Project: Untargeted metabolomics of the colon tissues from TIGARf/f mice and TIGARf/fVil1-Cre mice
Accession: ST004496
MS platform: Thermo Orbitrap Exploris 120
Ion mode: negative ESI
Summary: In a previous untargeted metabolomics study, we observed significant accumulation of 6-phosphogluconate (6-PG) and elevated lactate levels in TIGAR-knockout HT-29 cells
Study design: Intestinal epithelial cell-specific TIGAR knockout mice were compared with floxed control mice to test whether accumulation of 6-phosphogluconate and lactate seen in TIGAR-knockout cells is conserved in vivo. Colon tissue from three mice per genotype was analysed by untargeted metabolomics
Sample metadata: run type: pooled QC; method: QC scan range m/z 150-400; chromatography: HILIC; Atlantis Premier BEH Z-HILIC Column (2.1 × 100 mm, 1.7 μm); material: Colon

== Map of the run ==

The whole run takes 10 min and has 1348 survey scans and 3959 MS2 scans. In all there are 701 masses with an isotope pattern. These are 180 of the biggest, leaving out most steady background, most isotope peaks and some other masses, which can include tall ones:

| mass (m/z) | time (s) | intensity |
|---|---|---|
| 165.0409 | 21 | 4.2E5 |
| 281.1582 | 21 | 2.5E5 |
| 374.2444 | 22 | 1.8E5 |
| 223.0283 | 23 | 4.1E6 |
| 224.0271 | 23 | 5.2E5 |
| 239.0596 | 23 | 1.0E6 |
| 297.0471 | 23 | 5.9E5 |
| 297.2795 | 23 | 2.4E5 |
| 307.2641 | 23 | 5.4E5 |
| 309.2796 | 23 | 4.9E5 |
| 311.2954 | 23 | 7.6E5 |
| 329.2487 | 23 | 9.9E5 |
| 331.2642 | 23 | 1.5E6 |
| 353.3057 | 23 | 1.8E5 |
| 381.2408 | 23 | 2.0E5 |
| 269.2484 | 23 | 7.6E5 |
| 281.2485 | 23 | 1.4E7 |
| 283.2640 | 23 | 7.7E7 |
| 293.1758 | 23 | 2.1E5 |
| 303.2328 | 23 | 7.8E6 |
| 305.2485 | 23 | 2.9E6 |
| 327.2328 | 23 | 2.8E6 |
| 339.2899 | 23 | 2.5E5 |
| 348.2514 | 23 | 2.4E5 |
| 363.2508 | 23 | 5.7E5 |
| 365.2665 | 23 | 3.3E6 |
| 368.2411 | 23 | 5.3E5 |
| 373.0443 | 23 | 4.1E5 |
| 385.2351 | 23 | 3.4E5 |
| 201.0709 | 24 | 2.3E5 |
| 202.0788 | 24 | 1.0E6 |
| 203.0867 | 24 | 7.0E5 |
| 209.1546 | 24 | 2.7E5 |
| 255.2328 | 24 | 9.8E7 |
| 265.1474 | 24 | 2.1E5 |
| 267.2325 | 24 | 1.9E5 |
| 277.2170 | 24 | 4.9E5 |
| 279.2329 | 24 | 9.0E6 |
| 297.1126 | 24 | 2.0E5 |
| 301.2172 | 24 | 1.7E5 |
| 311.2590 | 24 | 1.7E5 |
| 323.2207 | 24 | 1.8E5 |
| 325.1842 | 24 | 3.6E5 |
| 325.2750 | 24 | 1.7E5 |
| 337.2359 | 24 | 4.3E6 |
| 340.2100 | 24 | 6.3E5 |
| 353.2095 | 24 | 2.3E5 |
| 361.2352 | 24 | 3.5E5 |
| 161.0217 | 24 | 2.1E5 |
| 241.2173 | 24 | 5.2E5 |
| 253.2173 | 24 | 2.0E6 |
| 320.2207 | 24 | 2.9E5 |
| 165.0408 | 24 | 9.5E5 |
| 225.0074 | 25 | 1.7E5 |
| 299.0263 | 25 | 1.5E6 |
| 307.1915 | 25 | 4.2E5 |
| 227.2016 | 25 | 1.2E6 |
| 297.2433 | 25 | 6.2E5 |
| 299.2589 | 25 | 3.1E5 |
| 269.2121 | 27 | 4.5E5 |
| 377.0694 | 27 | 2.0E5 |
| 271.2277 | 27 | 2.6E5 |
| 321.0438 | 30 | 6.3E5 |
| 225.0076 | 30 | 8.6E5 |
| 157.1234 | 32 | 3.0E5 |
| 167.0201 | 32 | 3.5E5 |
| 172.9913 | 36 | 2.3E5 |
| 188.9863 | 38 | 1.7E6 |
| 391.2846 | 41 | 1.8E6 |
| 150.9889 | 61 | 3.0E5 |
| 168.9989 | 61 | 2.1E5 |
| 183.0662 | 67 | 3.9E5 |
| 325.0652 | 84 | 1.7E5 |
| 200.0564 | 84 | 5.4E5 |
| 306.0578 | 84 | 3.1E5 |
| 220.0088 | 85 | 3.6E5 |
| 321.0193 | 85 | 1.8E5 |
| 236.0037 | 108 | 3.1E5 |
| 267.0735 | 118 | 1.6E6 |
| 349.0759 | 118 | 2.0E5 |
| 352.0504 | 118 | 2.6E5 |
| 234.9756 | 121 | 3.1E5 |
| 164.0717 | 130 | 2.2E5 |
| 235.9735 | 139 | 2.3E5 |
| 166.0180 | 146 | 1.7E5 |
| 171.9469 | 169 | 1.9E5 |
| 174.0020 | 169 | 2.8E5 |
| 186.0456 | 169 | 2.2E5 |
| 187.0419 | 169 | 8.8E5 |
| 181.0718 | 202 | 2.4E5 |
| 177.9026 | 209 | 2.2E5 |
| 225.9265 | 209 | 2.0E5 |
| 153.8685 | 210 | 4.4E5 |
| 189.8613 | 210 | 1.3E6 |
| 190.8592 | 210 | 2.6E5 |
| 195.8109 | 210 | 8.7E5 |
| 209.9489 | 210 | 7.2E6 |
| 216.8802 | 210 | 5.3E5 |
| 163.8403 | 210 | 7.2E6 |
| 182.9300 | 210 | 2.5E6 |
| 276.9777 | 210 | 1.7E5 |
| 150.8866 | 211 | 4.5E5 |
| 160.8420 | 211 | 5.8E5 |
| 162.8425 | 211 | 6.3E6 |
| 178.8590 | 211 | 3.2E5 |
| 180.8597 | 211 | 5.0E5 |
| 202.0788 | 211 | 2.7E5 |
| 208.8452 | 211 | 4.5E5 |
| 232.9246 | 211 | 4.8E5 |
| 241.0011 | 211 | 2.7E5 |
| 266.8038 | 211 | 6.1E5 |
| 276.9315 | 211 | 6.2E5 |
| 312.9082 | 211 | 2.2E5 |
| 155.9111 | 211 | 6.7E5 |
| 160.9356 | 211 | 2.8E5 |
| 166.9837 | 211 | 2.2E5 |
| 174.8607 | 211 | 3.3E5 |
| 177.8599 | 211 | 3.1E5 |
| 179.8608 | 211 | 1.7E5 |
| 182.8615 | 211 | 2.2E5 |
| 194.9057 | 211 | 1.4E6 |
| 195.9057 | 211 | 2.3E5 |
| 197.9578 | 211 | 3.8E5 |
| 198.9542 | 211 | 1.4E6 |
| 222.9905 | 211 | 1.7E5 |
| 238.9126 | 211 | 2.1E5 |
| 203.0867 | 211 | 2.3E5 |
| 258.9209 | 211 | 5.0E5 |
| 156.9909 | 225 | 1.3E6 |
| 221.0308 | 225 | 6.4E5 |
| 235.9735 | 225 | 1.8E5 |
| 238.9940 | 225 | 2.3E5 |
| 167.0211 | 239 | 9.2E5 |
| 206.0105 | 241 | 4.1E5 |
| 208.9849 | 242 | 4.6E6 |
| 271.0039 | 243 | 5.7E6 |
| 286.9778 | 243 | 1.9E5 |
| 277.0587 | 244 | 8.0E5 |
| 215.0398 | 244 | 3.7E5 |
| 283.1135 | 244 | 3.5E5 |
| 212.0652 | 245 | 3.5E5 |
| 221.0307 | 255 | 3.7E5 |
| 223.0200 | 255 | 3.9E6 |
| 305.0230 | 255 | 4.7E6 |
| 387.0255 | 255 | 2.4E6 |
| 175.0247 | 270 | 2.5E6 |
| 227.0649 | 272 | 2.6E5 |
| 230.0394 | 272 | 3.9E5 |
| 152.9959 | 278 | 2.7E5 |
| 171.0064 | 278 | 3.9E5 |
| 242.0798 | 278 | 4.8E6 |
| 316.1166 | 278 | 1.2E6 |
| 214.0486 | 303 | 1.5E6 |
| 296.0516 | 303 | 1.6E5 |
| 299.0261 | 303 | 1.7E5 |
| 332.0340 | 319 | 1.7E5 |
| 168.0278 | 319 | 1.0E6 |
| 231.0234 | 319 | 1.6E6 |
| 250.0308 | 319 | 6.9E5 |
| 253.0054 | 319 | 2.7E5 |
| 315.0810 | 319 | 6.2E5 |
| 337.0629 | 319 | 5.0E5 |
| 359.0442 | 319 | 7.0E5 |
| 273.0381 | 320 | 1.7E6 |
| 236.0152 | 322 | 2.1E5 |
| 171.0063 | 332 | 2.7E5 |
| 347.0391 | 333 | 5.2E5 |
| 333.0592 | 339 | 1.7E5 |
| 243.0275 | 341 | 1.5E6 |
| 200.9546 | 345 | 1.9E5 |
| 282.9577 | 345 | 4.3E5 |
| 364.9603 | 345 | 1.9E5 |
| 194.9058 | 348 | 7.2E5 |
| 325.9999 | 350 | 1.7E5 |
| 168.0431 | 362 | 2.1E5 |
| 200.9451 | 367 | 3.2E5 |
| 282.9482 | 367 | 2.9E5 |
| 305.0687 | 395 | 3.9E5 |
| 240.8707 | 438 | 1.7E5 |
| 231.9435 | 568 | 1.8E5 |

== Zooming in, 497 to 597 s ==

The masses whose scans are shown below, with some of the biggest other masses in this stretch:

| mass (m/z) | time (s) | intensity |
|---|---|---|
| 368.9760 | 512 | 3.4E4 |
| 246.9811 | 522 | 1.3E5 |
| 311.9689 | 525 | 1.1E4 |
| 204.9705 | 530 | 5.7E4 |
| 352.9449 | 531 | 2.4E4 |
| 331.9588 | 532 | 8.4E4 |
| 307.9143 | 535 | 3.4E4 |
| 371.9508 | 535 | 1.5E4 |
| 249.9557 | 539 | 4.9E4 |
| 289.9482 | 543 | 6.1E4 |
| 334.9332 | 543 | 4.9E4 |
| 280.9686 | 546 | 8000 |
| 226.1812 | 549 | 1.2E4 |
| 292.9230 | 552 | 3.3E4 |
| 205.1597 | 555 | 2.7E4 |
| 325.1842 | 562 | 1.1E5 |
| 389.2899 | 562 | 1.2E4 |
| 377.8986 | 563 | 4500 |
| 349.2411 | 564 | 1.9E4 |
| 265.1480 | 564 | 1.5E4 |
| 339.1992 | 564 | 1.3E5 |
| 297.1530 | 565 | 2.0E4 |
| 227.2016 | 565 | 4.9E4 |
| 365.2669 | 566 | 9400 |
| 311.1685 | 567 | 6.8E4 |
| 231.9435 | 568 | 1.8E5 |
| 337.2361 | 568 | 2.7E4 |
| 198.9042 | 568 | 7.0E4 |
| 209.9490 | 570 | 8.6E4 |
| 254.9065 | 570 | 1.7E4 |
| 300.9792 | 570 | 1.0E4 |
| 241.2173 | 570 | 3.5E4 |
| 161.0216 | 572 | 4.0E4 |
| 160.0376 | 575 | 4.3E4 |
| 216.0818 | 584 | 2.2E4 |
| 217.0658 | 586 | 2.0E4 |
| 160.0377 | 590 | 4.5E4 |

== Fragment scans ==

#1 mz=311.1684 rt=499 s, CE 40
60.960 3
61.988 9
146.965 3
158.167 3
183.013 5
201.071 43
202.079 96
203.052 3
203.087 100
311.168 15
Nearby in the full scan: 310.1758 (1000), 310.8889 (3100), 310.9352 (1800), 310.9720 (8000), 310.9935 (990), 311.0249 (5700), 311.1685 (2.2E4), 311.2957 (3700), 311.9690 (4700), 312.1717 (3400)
Best ion formula, uncertain: C17H27O3S-. Much of the strong signal is not assigned to this ion. The spectrum may be mixed.

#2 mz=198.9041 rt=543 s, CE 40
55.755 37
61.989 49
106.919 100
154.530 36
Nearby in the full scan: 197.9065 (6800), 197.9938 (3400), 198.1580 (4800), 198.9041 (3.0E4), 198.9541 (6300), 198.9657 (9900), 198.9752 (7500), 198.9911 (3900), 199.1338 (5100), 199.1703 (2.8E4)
Likely inorganic or metal-containing ion. This scan alone may not settle the call. (p = 0.78) The spectrum may be mixed.

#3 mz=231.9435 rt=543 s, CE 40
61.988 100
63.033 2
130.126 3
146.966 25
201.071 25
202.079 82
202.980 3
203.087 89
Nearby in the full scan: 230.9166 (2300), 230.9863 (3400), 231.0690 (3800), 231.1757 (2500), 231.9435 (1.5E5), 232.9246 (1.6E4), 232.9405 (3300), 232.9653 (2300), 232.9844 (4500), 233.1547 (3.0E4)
Probably not a sample metabolite as such: salt cluster ion, N3O9Na2-. This scan alone may not settle the call. (p = 0.95)

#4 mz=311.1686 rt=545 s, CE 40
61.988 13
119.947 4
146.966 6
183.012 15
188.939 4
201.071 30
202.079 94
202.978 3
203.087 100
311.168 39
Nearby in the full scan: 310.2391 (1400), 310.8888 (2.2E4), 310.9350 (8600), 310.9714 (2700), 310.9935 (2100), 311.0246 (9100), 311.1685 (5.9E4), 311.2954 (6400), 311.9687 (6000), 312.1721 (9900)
Best ion formula, uncertain: C17H27O3S-. Much of the strong signal is not assigned to this ion.

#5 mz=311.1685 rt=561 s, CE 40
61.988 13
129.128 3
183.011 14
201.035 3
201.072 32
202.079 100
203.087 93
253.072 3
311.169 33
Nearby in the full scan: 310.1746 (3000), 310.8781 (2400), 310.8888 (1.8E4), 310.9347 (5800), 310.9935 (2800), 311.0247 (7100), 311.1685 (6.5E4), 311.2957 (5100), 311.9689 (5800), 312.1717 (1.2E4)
Best ion formula, uncertain: C17H27O3S-. Much of the strong signal is not assigned to this ion.

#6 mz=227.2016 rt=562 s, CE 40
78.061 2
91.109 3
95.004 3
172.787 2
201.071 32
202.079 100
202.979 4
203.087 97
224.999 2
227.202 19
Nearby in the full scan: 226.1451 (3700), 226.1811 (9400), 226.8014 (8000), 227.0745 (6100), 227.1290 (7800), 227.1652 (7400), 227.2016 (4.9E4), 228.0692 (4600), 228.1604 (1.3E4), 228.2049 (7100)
Composition C14H27O2-; not identified further. Much of the strong signal is not assigned to this ion.

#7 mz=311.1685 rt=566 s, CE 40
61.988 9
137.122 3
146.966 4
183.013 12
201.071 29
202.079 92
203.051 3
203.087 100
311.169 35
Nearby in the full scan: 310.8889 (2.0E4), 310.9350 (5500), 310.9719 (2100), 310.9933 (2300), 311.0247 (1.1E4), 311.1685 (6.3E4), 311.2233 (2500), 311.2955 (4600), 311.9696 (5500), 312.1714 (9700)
Best ion formula, uncertain: C17H27O3S-. Much of the strong signal is not assigned to this ion.

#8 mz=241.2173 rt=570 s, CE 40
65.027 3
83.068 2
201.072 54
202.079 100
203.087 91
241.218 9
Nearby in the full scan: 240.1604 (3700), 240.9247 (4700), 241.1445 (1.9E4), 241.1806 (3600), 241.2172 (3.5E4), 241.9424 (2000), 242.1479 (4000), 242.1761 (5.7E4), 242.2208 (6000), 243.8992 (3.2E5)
Composition C15H29O2-; not identified further. Much of the strong signal is not assigned to this ion.

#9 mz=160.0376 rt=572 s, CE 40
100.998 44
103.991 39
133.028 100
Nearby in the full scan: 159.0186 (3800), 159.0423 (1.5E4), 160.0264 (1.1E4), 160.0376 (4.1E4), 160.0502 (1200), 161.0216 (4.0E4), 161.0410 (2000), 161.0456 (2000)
C5H2N7-; most likely C5H3N7 as [M-H]-. No structure assigned. This scan alone may not settle the call. (p = 0.92).
Structure candidates for C5H3N7 [M-H]-, most likely first: 0.11 N#CNc1nc(N)nc(C#N)n1 (in silico); 0.06 [4-(cyanoamino)-1,3,5-triazin-2-yl]cyanamide, N#CNc1ncnc(NC#N)n1; 0.04 N#Cc1nnc2ncnn2c1N; 0.03 N#Cc1nc(-n2cnnc2)n[nH]1 (in silico); 0.76 other

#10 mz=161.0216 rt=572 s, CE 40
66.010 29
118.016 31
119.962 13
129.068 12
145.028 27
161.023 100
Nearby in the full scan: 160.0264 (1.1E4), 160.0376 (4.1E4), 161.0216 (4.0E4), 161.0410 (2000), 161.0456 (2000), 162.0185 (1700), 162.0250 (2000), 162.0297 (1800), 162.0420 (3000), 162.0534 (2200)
C5HN6O-; most likely C5H2N6O as [M-H]-. No structure assigned. This scan alone may not settle the call. (p = 0.72)

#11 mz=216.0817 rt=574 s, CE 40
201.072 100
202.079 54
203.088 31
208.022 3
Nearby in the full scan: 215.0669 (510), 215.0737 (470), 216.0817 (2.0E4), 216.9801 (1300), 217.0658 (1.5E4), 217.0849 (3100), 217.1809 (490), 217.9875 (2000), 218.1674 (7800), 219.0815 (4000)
C16H10N-; most likely C16H11N as [M-H]-. No structure assigned.

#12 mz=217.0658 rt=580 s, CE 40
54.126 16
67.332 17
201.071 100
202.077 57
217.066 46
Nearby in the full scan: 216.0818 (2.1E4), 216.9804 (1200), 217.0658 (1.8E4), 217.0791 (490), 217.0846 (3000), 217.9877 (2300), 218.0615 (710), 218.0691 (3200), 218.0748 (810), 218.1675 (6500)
Best ion formula, uncertain: C16H9O-.

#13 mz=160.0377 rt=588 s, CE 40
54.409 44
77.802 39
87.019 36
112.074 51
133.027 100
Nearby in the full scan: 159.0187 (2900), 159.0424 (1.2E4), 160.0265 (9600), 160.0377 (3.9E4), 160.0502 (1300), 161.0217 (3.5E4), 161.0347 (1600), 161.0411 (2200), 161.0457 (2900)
Best ion formula, uncertain: C5H2N7-. Much of the strong signal is not assigned to this ion.

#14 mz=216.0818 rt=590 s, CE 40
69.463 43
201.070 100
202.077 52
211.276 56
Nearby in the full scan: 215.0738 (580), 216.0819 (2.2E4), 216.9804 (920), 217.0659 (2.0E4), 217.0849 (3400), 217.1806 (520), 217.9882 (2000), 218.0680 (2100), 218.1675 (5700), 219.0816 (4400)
Composition C16H10N-; not identified further. Much of the strong signal is not assigned to this ion.

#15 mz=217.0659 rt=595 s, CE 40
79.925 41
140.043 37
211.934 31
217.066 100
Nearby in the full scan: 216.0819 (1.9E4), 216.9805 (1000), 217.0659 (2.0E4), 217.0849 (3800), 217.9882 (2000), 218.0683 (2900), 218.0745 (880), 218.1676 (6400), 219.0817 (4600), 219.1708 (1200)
Best ion formula, uncertain: C16H9O-. This scan alone may not settle the call. Much of the strong signal is not assigned to this ion.

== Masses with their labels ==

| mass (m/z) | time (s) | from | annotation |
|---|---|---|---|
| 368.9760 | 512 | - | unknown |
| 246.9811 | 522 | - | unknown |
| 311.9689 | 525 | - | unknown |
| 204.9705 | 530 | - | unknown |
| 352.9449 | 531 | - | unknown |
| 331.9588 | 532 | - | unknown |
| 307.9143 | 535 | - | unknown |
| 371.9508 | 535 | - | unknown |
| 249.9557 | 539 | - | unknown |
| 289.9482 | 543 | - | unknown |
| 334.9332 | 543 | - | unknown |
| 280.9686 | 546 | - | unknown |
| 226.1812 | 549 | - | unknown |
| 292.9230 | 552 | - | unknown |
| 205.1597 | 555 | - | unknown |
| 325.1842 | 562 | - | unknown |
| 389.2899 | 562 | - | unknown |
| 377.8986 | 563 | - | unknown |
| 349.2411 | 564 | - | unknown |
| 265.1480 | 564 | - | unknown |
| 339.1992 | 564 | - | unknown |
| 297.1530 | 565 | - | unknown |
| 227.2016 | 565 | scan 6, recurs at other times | probably C14H27O2- (the spectrum may be mixed) (perhaps background, or a peak's tail) |
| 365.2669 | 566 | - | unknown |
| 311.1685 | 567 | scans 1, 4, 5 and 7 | tentatively C17H27O3S- (the spectrum may be mixed) |
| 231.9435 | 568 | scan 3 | probably a salt cluster ion |
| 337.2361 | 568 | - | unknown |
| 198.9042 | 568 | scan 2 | probably an inorganic or metal-containing ion |
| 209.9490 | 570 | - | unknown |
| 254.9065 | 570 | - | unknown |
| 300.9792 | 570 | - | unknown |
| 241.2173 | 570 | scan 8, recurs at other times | probably C15H29O2- (the spectrum may be mixed) (perhaps background, or a peak's tail) |
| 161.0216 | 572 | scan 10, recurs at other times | probably C5H2N6O [M-H]- (perhaps background, or a peak's tail) |
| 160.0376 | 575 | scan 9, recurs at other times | probably C5H3N7 [M-H]- (perhaps background, or a peak's tail) |
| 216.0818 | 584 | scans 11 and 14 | probably C16H11N [M-H]- |
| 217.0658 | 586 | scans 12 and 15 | tentatively C16H9O- |
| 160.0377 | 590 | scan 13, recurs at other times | tentatively C5H2N7- (the spectrum may be mixed) (perhaps background, or a peak's tail) |